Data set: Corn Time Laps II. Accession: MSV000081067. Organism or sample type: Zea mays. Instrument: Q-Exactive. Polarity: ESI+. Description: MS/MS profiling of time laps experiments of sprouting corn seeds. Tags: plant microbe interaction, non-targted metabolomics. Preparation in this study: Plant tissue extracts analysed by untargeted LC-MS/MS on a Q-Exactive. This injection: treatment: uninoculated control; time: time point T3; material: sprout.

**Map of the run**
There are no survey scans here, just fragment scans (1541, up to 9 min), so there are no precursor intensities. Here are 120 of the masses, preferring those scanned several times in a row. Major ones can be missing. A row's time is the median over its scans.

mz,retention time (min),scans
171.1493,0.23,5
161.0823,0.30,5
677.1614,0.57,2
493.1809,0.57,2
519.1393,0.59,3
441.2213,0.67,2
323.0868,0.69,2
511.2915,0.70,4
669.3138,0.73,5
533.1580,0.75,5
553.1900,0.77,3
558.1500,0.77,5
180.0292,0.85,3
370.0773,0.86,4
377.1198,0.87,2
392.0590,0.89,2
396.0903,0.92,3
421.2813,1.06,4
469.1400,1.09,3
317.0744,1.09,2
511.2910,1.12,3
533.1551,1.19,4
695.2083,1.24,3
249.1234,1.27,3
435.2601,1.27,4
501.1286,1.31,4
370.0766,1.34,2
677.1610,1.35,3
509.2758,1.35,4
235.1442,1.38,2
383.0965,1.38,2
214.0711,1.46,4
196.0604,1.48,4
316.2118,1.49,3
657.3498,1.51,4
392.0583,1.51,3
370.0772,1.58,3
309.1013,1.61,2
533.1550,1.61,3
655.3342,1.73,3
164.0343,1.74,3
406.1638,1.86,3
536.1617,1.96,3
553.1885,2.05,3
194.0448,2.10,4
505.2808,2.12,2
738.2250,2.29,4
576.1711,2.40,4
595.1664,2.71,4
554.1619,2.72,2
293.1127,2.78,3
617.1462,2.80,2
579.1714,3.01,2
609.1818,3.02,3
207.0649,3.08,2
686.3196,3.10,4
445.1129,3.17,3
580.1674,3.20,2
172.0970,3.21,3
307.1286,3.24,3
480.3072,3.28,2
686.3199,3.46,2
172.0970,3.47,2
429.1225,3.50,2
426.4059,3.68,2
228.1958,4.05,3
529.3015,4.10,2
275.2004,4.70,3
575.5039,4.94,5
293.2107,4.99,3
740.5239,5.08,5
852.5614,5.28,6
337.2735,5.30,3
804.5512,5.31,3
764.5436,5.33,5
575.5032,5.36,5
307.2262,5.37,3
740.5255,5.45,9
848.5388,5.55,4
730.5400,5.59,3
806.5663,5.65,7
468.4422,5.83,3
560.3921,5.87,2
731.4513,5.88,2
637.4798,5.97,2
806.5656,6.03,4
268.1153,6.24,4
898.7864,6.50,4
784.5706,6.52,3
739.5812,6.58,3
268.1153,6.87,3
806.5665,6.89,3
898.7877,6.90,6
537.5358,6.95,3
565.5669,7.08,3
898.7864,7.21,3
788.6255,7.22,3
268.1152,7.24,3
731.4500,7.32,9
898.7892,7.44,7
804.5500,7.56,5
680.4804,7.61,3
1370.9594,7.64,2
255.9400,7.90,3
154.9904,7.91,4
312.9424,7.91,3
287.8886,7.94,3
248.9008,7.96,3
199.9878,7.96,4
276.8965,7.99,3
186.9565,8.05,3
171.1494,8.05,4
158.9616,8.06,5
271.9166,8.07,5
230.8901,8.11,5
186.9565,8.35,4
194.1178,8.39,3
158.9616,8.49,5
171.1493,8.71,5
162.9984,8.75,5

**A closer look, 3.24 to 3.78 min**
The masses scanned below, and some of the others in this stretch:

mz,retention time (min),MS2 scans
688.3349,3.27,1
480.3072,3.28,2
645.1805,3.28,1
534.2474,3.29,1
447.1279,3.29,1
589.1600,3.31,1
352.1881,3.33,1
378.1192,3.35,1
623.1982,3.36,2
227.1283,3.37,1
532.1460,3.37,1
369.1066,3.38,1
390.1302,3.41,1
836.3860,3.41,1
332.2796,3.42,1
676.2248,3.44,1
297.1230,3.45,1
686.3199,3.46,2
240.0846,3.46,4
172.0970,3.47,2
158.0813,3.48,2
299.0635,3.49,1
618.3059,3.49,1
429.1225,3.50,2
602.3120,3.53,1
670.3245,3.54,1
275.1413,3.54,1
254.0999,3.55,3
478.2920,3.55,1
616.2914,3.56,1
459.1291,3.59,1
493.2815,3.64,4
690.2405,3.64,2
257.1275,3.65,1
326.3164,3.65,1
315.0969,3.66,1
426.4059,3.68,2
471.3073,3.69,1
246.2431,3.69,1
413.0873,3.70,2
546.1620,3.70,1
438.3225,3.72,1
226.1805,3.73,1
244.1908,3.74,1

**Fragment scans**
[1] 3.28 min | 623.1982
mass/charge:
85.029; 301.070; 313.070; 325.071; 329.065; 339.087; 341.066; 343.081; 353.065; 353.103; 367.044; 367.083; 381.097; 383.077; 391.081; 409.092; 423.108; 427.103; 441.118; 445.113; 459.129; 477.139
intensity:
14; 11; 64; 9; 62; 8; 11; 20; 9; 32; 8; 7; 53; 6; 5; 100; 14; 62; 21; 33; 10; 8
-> C29H35O15+; most likely C29H34O15 as [M+H]+. No structure assigned. (p = 0.95).
Annotated peaks: m/z 85.029 C4H5O2+; m/z 301.070 C16H13O6+; m/z 313.070 C17H13O6+; m/z 325.071 C18H13O6+; m/z 329.065 C17H13O7+; m/z 339.087 C19H15O6+; m/z 341.066 C18H13O7+; m/z 343.081 C18H15O7+; m/z 353.065 C19H13O7+; m/z 353.103 C20H17O6+; m/z 367.083 C20H15O7+; m/z 381.097 C21H17O7+; m/z 383.077 C20H15O8+; m/z 427.103 C22H19O9+ (loss of C7H16O6); m/z 441.118 C23H21O9+ (loss of C6H14O6); m/z 445.113 C22H21O10+ (loss of C7H14O5); m/z 459.129 C23H23O10+ (loss of C6H12O5); m/z 477.139 C23H25O11+ (loss of C6H10O4)

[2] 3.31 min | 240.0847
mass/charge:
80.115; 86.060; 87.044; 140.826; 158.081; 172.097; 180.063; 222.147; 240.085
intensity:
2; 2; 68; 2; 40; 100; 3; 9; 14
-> By mass alone: 172.097 C8H14NO3+, 158.081 C7H12NO3+, 87.044 C4H7O2+. Tentative formulas, best first: C9H15NNaO5+, score 0.10.

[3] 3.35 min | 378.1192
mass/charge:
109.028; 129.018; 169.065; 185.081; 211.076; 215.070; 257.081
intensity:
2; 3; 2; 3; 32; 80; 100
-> Tentative formulas, best first: C18H20NO8+, score 0.76. The first would be C18H16O8 as [M+NH4]+. Assuming C18H20NO8+: assigned product ions: 257.081 C15H13O4+, 215.070 C13H11O3+, 211.076 C14H11O2+.

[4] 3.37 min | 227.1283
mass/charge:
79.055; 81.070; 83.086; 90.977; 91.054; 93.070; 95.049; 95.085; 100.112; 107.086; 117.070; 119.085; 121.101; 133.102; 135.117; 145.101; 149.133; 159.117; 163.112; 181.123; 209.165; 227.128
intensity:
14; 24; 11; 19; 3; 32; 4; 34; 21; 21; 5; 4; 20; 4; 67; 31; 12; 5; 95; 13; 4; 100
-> C12H19O4+; most likely C12H18O4 as [M+H]+. No structure assigned. (p = 0.89).
Annotated peaks: m/z 79.055 C6H7+ (loss of C6H12O4); m/z 81.070 C6H9+ (loss of C6H10O4); m/z 83.086 C6H11+ (loss of C6H8O4); m/z 93.070 C7H9+ (loss of C5H10O4); m/z 95.049 C6H7O+ (loss of C6H12O3); m/z 95.085 C7H11+ (loss of C5H8O4); m/z 107.086 C8H11+ (loss of C4H8O4); m/z 117.070 C9H9+; m/z 121.101 C9H13+ (loss of C3H6O4); m/z 133.102 C10H13+ (loss of C2H6O4); m/z 135.117 C10H15+ (loss of C2H4O4); m/z 145.101 C11H13+; m/z 149.133 C11H17+ (loss of CH2O4); m/z 163.112 C11H15O+ (loss of CH2O2 + H2O); m/z 181.123 C11H17O2+ (loss of CH2O2); m/z 227.128 C12H19O4+ (precursor)

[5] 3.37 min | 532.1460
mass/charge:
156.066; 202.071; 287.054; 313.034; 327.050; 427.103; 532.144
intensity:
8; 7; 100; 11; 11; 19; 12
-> Ion formula probably C25H26NO12+. Another ion of the same compound would help confirm this. (p = 0.61).
Annotated peaks: m/z 156.066 C7H10NO3+; m/z 202.071 C8H12NO5+; m/z 287.054 C15H11O6+; m/z 313.034 C16H9O7+; m/z 327.050 C17H11O7+; m/z 427.103 C22H19O9+ (loss of C3H7NO3); m/z 532.144 C25H26NO12+ (precursor)

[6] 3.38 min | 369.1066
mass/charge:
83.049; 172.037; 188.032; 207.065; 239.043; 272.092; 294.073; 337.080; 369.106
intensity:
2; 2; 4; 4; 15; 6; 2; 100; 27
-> Neutral losses: CH4O to 337.080. Tentative formulas, best first: C17H16F3N2O4+, score 0.19; C12H22N2O9P+, score 0.18.

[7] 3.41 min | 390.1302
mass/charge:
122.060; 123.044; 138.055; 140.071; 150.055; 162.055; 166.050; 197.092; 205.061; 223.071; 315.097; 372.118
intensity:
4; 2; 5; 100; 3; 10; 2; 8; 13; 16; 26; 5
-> Neutral losses: C2H5NO2 to 315.097. Tentative formulas, best first: C18H20N3O7+, score 0.87. The first would be C18H19N3O7 as [M+H]+. Assuming C18H20N3O7+: fragments: 372.118 C18H18N3O6+, 315.097 C16H15N2O5+, 223.071 C10H11N2O4+, 205.061 C10H9N2O3+, 197.092 C9H13N2O3+, 162.055 C9H8NO2+, 140.071 C7H10NO2+, 138.055 C7H8NO2+, 122.060 C7H8NO+.

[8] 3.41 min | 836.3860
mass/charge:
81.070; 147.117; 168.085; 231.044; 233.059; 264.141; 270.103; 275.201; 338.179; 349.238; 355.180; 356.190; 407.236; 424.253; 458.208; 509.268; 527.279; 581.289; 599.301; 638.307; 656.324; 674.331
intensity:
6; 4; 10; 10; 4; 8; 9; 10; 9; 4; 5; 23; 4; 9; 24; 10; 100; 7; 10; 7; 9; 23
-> Neutral losses: C6H10O5 to 674.331. By mass alone: 81.070 C6H9+.

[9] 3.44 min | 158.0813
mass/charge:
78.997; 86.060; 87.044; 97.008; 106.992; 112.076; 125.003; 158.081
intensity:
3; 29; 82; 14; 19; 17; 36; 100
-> Ion formula probably C7H12NO3+. (p = 0.76).
Annotated peaks: m/z 86.060 C4H8NO+ (loss of C3H4O2); m/z 87.044 C4H7O2+ (loss of C3H5NO); m/z 112.076 C6H10NO+ (loss of CH2O2); m/z 158.081 C7H12NO3+ (precursor)

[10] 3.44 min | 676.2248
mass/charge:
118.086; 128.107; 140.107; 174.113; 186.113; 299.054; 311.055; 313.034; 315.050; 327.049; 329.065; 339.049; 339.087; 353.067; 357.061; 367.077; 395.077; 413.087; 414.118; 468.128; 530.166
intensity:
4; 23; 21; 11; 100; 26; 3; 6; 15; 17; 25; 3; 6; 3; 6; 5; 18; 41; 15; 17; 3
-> Ion formula probably C32H38NO15+. (p = 0.56).
Annotated peaks: m/z 128.107 C7H14NO+; m/z 140.107 C8H14NO+; m/z 174.113 C8H16NO3+; m/z 186.113 C9H16NO3+; m/z 299.054 C16H11O6+; m/z 313.034 C16H9O7+; m/z 315.050 C16H11O7+; m/z 327.049 C17H11O7+; m/z 329.065 C17H13O7+; m/z 339.087 C19H15O6+; m/z 357.061 C18H13O8+; m/z 395.077 C21H15O8+; m/z 413.087 C21H17O9+; m/z 414.118 C21H20NO8+; m/z 468.128 C24H22NO9+

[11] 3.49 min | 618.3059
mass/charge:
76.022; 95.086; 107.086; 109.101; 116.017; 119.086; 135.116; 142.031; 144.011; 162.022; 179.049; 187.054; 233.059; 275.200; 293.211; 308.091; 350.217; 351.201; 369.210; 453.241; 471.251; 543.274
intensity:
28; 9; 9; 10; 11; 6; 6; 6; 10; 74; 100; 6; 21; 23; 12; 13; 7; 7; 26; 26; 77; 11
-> Ion formula probably C28H48N3O10S+. This scan alone may not settle the call. (p = 0.79).
Annotated peaks: m/z 76.022 C2H6NS+; m/z 95.086 C7H11+; m/z 107.086 C8H11+; m/z 109.101 C8H13+; m/z 116.017 C4H6NOS+; m/z 119.086 C9H11+; m/z 135.116 C10H15+; m/z 144.011 C5H6NO2S+; m/z 162.022 C5H8NO3S+; m/z 275.200 C18H27O2+; m/z 293.211 C18H29O3+; m/z 351.201 C16H31O8+; m/z 369.210 C20H33O4S+; m/z 543.274 C26H43N2O8S+ (loss of C2H5NO2)

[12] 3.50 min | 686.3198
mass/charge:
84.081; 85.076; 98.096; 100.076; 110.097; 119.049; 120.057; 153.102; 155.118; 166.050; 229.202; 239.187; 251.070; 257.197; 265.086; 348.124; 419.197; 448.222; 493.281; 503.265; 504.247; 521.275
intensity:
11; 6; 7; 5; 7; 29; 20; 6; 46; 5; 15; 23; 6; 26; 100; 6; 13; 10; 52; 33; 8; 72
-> By mass alone: 153.102 C8H13N2O+, 110.097 C7H12N+, 98.096 C6H12N+, 85.076 C4H9N2+, 84.081 C5H10N+. Tentative formulas, best first: C38H48N5O3S2+, score 0.15.

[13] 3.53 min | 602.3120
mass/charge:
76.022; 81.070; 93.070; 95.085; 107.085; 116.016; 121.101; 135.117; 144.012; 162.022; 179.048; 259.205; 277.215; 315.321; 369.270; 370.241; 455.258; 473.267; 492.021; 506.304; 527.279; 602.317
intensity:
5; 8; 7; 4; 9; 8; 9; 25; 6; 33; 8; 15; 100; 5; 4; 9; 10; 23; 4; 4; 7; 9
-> C28H48N3O9S+; most likely C28H47N3O9S as [M+H]+. No structure assigned. (p = 0.76).
Annotated peaks: m/z 76.022 C2H6NS+; m/z 81.070 C6H9+; m/z 93.070 C7H9+; m/z 95.085 C7H11+; m/z 107.085 C8H11+; m/z 116.016 C4H6NOS+; m/z 121.101 C9H13+; m/z 135.117 C10H15+; m/z 144.012 C5H6NO2S+; m/z 162.022 C5H8NO3S+; m/z 179.048 C5H11N2O3S+; m/z 259.205 C18H27O+; m/z 277.215 C18H29O2+; m/z 370.241 C20H36NO3S+; m/z 455.258 C23H39N2O5S+ (loss of C5H9NO4); m/z 473.267 C23H41N2O6S+ (loss of C5H7NO3); m/z 506.304 C27H44N3O4S+ (loss of CH4O5); m/z 527.279 C26H43N2O7S+ (loss of C2H5NO2); m/z 602.317 C28H48N3O9S+ (precursor)

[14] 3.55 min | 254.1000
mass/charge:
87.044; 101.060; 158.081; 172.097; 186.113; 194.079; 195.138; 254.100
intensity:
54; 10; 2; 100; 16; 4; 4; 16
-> Tentatively 2-[acetyl(2-acetyloxyethyl)amino]ethyl acetate, CC(=O)OCCN(CCOC(C)=O)C(C)=O (C10H17NO5, [M+Na]+). (p = 0.65).
Annotated peaks: m/z 87.044 C4H7O2+ (loss of C6H10NNaO3); m/z 101.060 C5H9O2+ (loss of C5H8NNaO3); m/z 172.097 C8H14NO3+ (loss of C2H3NaO2); m/z 186.113 C9H16NO3+ (loss of CHNaO2); m/z 194.079 C8H13NNaO3+ (loss of C2H4O2); m/z 254.100 C10H17NNaO5+ (precursor)
Ranked candidates for C10H17NO5 [M+Na]+: 2-[acetyl(2-acetyloxyethyl)amino]ethyl acetate, CC(=O)OCCN(CCOC(C)=O)C(C)=O 0.65; not listed 0.35

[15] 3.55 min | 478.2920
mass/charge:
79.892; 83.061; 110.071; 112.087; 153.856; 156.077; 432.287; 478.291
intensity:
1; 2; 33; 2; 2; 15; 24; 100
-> Ion formula probably C25H40N3O6+. (p = 0.81).
Annotated peaks: m/z 83.061 C4H7N2+; m/z 110.071 C5H8N3+; m/z 112.087 C5H10N3+; m/z 156.077 C6H10N3O2+; m/z 432.287 C24H38N3O4+ (loss of CH2O2); m/z 478.291 C25H40N3O6+ (precursor)

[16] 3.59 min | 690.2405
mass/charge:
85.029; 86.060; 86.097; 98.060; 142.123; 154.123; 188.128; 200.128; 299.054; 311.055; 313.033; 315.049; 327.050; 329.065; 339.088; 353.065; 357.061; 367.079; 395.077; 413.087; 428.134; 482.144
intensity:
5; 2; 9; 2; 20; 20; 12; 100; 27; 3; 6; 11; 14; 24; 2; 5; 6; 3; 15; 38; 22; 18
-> Tentative formulas, best first: C33H40NO15+, score 0.65. Assuming C33H40NO15+: fragments: 482.144 C25H24NO9+, 428.134 C22H22NO8+, 413.087 C21H17O9+, 395.077 C21H15O8+, 357.061 C18H13O8+, 353.065 C19H13O7+, 329.065 C17H13O7+, 327.050 C17H11O7+, 315.049 C16H11O7+, 313.033 C16H9O7+, 299.054 C16H11O6+, 200.128 C10H18NO3+, 188.128 C9H18NO3+, 154.123 C9H16NO+, 85.029 C4H5O2+.

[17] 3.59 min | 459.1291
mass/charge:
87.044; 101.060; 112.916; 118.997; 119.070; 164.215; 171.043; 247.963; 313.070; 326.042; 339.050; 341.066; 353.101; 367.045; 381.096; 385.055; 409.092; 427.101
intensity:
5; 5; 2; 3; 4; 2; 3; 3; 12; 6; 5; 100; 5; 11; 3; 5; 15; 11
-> Ion formula probably C23H23O10+. Another ion of the same compound would help confirm this. (p = 0.57).
Annotated peaks: m/z 87.044 C4H7O2+; m/z 101.060 C5H9O2+; m/z 313.070 C17H13O6+ (loss of C6H10O4); m/z 339.050 C18H11O7+ (loss of C5H12O3); m/z 341.066 C18H13O7+ (loss of C5H10O3); m/z 353.101 C20H17O6+ (loss of C3H6O4); m/z 385.055 C19H13O9+ (loss of C4H10O); m/z 409.092 C22H17O8+; m/z 427.101 C22H19O9+ (loss of CH4O)

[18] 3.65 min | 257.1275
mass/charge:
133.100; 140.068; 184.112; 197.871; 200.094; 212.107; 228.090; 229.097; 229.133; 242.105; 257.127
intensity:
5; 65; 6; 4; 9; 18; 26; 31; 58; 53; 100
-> The ion is C15H17N2O2+. (p = 1.00).
Annotated peaks: m/z 184.112 C13H14N+ (loss of C2H3NO2); m/z 200.094 C12H12N2O+•; m/z 212.107 C14H14NO+ (loss of CH3NO); m/z 228.090 C13H12N2O2+•; m/z 229.097 C13H13N2O2+ (loss of C2H4); m/z 229.133 C14H17N2O+ (loss of CO); m/z 242.105 C14H14N2O2+•; m/z 257.127 C15H17N2O2+ (precursor)

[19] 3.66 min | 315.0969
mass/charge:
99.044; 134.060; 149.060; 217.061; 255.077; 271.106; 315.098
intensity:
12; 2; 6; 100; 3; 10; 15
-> By mass alone: 99.044 C5H7O2+. Tentative formulas, best first: C12H21NaO6P+, score 0.16.

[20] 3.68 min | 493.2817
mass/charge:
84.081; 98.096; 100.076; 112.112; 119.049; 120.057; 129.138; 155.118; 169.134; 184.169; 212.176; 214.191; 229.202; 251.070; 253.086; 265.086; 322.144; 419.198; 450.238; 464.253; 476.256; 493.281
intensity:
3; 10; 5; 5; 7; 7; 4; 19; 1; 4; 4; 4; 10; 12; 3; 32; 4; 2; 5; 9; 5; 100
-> [M+H]+ of C28H36N4O4; a weak lead is O=C1C2c3cc(ccc3OC2c2ccc(O)cc2)C2CC(O)=NCCCN1CCCCNCCCN2 or something close to it. (p = 0.52).
Annotated peaks: m/z 84.081 C5H10N+; m/z 98.096 C6H12N+; m/z 100.076 C5H10NO+; m/z 112.112 C7H14N+; m/z 119.049 C8H7O+; m/z 120.057 C8H8O+•; m/z 129.138 C7H17N2+; m/z 155.118 C8H15N2O+; m/z 169.134 C9H17N2O+; m/z 184.169 C11H22NO+; m/z 212.176 C11H22N3O+; m/z 214.191 C11H24N3O+; m/z 229.202 C11H25N4O+; m/z 251.070 C16H11O3+; m/z 253.086 C16H13O3+; m/z 265.086 C17H13O3+; m/z 322.144 C20H20NO3+ (loss of C8H17N3O); m/z 419.198 C25H27N2O4+ (loss of C3H10N2); m/z 450.238 C26H32N3O4+ (loss of C2H5N); m/z 464.253 C27H34N3O4+ (loss of CH3N); m/z 476.256 C28H34N3O4+ (loss of NH3); m/z 493.281 C28H37N4O4+ (precursor)
Ranked candidates for C28H36N4O4 [M+H]+: O=C1C2c3cc(ccc3OC2c2ccc(O)cc2)C2CC(O)=NCCCN1CCCCNCCCN2 0.35; O=C1CC2NCCCNCCCCN(CCCN1)C(=O)C=Cc1ccc(O)c(c1)Oc1ccc2cc1 0.12; O=C1CC2NCCCNCCCCN(CCCN1)C(=O)C1c3c(cccc32)OC1c1ccc(O)cc1 0.11; O=C1CC2NCCCCNCCCN(CCCN1)C(=O)C1c3cc2ccc3OC1c1ccc(O)cc1 0.06; not listed 0.36

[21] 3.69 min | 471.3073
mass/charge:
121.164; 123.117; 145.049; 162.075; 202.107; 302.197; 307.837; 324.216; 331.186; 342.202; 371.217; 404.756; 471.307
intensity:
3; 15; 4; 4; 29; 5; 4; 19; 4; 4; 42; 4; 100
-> Ion formula probably C24H43N2O7+. (p = 0.78).
Annotated peaks: m/z 123.117 C9H15+; m/z 145.049 C6H9O4+; m/z 162.075 C6H12NO4+; m/z 202.107 C9H16NO4+; m/z 302.197 C15H28NO5+ (loss of C9H15NO2); m/z 324.216 C18H30NO4+ (loss of C6H13NO3); m/z 331.186 C15H27N2O6+ (loss of C9H16O); m/z 371.217 C18H31N2O6+ (loss of C6H12O); m/z 471.307 C24H43N2O7+ (precursor)

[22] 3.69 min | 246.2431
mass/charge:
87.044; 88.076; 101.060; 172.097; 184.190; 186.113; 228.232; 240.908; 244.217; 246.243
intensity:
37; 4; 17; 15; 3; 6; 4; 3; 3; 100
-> [M+NH4]+ of C14H28O2; a weak lead is Myristic acid, CCCCCCCCCCCCCC(=O)O or something close to it. (p = 0.69).
Annotated peaks: m/z 87.044 C4H7O2+; m/z 101.060 C5H9O2+; m/z 228.232 C14H30NO+ (loss of H2O); m/z 246.243 C14H32NO2+ (precursor)

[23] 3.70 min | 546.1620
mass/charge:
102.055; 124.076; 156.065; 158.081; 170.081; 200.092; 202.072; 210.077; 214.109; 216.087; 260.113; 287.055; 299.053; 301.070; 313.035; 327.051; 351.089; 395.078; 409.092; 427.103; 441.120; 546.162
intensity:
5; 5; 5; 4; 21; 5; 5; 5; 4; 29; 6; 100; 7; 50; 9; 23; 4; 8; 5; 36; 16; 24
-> By mass alone: 170.081 C8H12NO3+, 102.055 C4H8NO2+. Tentative formulas, best first: C26H28NO12+, score 0.45.

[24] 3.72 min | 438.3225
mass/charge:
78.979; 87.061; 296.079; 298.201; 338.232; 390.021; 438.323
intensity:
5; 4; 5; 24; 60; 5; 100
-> Tentative formulas, best first: C25H44NO5+, score 0.45.

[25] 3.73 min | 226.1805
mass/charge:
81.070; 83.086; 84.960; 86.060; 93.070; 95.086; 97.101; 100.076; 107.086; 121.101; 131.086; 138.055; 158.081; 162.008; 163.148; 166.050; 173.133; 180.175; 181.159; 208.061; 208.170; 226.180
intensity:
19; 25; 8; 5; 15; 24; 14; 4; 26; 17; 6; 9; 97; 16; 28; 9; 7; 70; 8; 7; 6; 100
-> The ion is C13H24NO2+. This scan alone may not settle the call. (p = 0.98).
Annotated peaks: m/z 81.070 C6H9+ (loss of C7H15NO2); m/z 83.086 C6H11+ (loss of C7H13NO2); m/z 86.060 C4H8NO+ (loss of C9H16O); m/z 93.070 C7H9+ (loss of C6H15NO2); m/z 95.086 C7H11+ (loss of C6H13NO2); m/z 97.101 C7H13+ (loss of C6H11NO2); m/z 100.076 C5H10NO+ (loss of C8H14O); m/z 107.086 C8H11+ (loss of C5H13NO2); m/z 121.101 C9H13+ (loss of C4H11NO2); m/z 131.086 C10H11+; m/z 163.148 C12H19+ (loss of CH5NO2); m/z 173.133 C13H17+ (loss of 2 H2O + NH3); m/z 180.175 C12H22N+ (loss of CH2O2); m/z 181.159 C12H21O+ (loss of CH3NO); m/z 208.170 C13H22NO+ (loss of H2O); m/z 226.180 C13H24NO2+ (precursor)
Ranked candidates: 13-amino-13-oxotridecanoic acid, NC(=O)CCCCCCCCCCCC(=O)O as [M+H-H2O]+ (in silico) 0.08; azacyclotetradecane-2,14-dione, O=C1CCCCCCCCCCCC(=O)N1 as [M+H]+ 0.03; 12-(methylamino)-12-oxododecanoic acid, CNC(=O)CCCCCCCCCCC(=O)O as [M+H-H2O]+ 0.03; not listed 0.86

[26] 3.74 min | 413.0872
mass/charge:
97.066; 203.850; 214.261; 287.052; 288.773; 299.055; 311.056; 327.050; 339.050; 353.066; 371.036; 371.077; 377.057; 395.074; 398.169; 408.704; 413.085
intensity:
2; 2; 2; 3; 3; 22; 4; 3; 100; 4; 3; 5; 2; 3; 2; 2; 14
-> C21H17O9+; most likely C21H16O9 as [M+H]+. No structure assigned. (p = 0.84).
Annotated peaks: m/z 299.055 C16H11O6+ (loss of C5H6O3); m/z 339.050 C18H11O7+ (loss of C3H6O2); m/z 353.066 C19H13O7+ (loss of C2H4O2); m/z 371.077 C19H15O8+ (loss of C2H2O); m/z 413.085 C21H17O9+ (precursor)

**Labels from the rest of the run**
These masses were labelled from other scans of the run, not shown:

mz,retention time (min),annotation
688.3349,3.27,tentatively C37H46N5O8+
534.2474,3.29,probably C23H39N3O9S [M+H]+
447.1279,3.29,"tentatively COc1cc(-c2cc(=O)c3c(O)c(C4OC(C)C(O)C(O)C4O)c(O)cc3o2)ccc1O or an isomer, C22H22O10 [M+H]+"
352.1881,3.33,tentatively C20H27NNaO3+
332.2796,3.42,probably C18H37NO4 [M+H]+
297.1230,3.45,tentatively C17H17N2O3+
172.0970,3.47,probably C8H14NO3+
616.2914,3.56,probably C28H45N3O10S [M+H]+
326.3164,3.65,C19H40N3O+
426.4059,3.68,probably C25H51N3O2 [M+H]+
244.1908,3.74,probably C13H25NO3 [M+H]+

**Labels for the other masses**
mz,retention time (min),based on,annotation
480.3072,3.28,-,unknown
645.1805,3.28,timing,probably [M+Na]+ of the molecule that gives 623.1982 (C29H34O15)
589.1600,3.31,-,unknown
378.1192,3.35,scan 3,unknown
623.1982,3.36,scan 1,probably C29H34O15 [M+H]+
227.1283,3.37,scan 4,probably C12H18O4 [M+H]+
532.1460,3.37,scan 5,tentatively C25H26NO12+
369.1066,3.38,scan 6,unknown
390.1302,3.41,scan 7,unknown
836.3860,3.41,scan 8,unknown
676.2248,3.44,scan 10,tentatively C32H38NO15+
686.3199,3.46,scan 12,unknown
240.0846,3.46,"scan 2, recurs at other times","unknown (perhaps background, or a peak's tail)"
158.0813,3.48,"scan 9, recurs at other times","tentatively C7H12NO3+ (perhaps background, or a peak's tail)"
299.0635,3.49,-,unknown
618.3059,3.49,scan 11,tentatively C28H48N3O10S+
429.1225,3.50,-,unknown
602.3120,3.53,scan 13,probably C28H47N3O9S [M+H]+
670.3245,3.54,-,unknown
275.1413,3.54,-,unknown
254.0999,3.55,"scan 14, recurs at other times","tentatively 2-[acetyl(2-acetyloxyethyl)amino]ethyl acetate, C10H17NO5 [M+Na]+, usually a lab contaminant (perhaps background, or a peak's tail)"
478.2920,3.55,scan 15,tentatively C25H40N3O6+
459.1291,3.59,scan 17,tentatively C23H23O10+
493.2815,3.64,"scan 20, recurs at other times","tentatively O=C1C2c3cc(ccc3OC2c2ccc(O)cc2)C2CC(O)=NCCCN1CCCCNCCCN2 or an isomer, C28H36N4O4 [M+H]+ (perhaps background, or a peak's tail)"
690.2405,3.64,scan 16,unknown
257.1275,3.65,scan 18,C15H17N2O2+
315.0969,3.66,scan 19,unknown
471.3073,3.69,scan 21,tentatively C24H43N2O7+
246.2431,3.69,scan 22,"tentatively Myristic acid or an isomer, C14H28O2 [M+NH4]+"
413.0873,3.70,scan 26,probably C21H16O9 [M+H]+
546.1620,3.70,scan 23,unknown
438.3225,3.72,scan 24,unknown
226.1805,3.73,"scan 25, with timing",probably [M+H-H2O]+ of the molecule that gives 244.1908 (C13H25NO3)

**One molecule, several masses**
- At 3.36 min, 2 masses probably come from one molecule, C29H34O15: 623.1982 [M+H]+ and 645.1805 [M+Na]+.
- At 3.74 min, 2 masses probably come from one molecule, C13H25NO3: 244.1908 [M+H]+ and 226.1805 [M+H-H2O]+.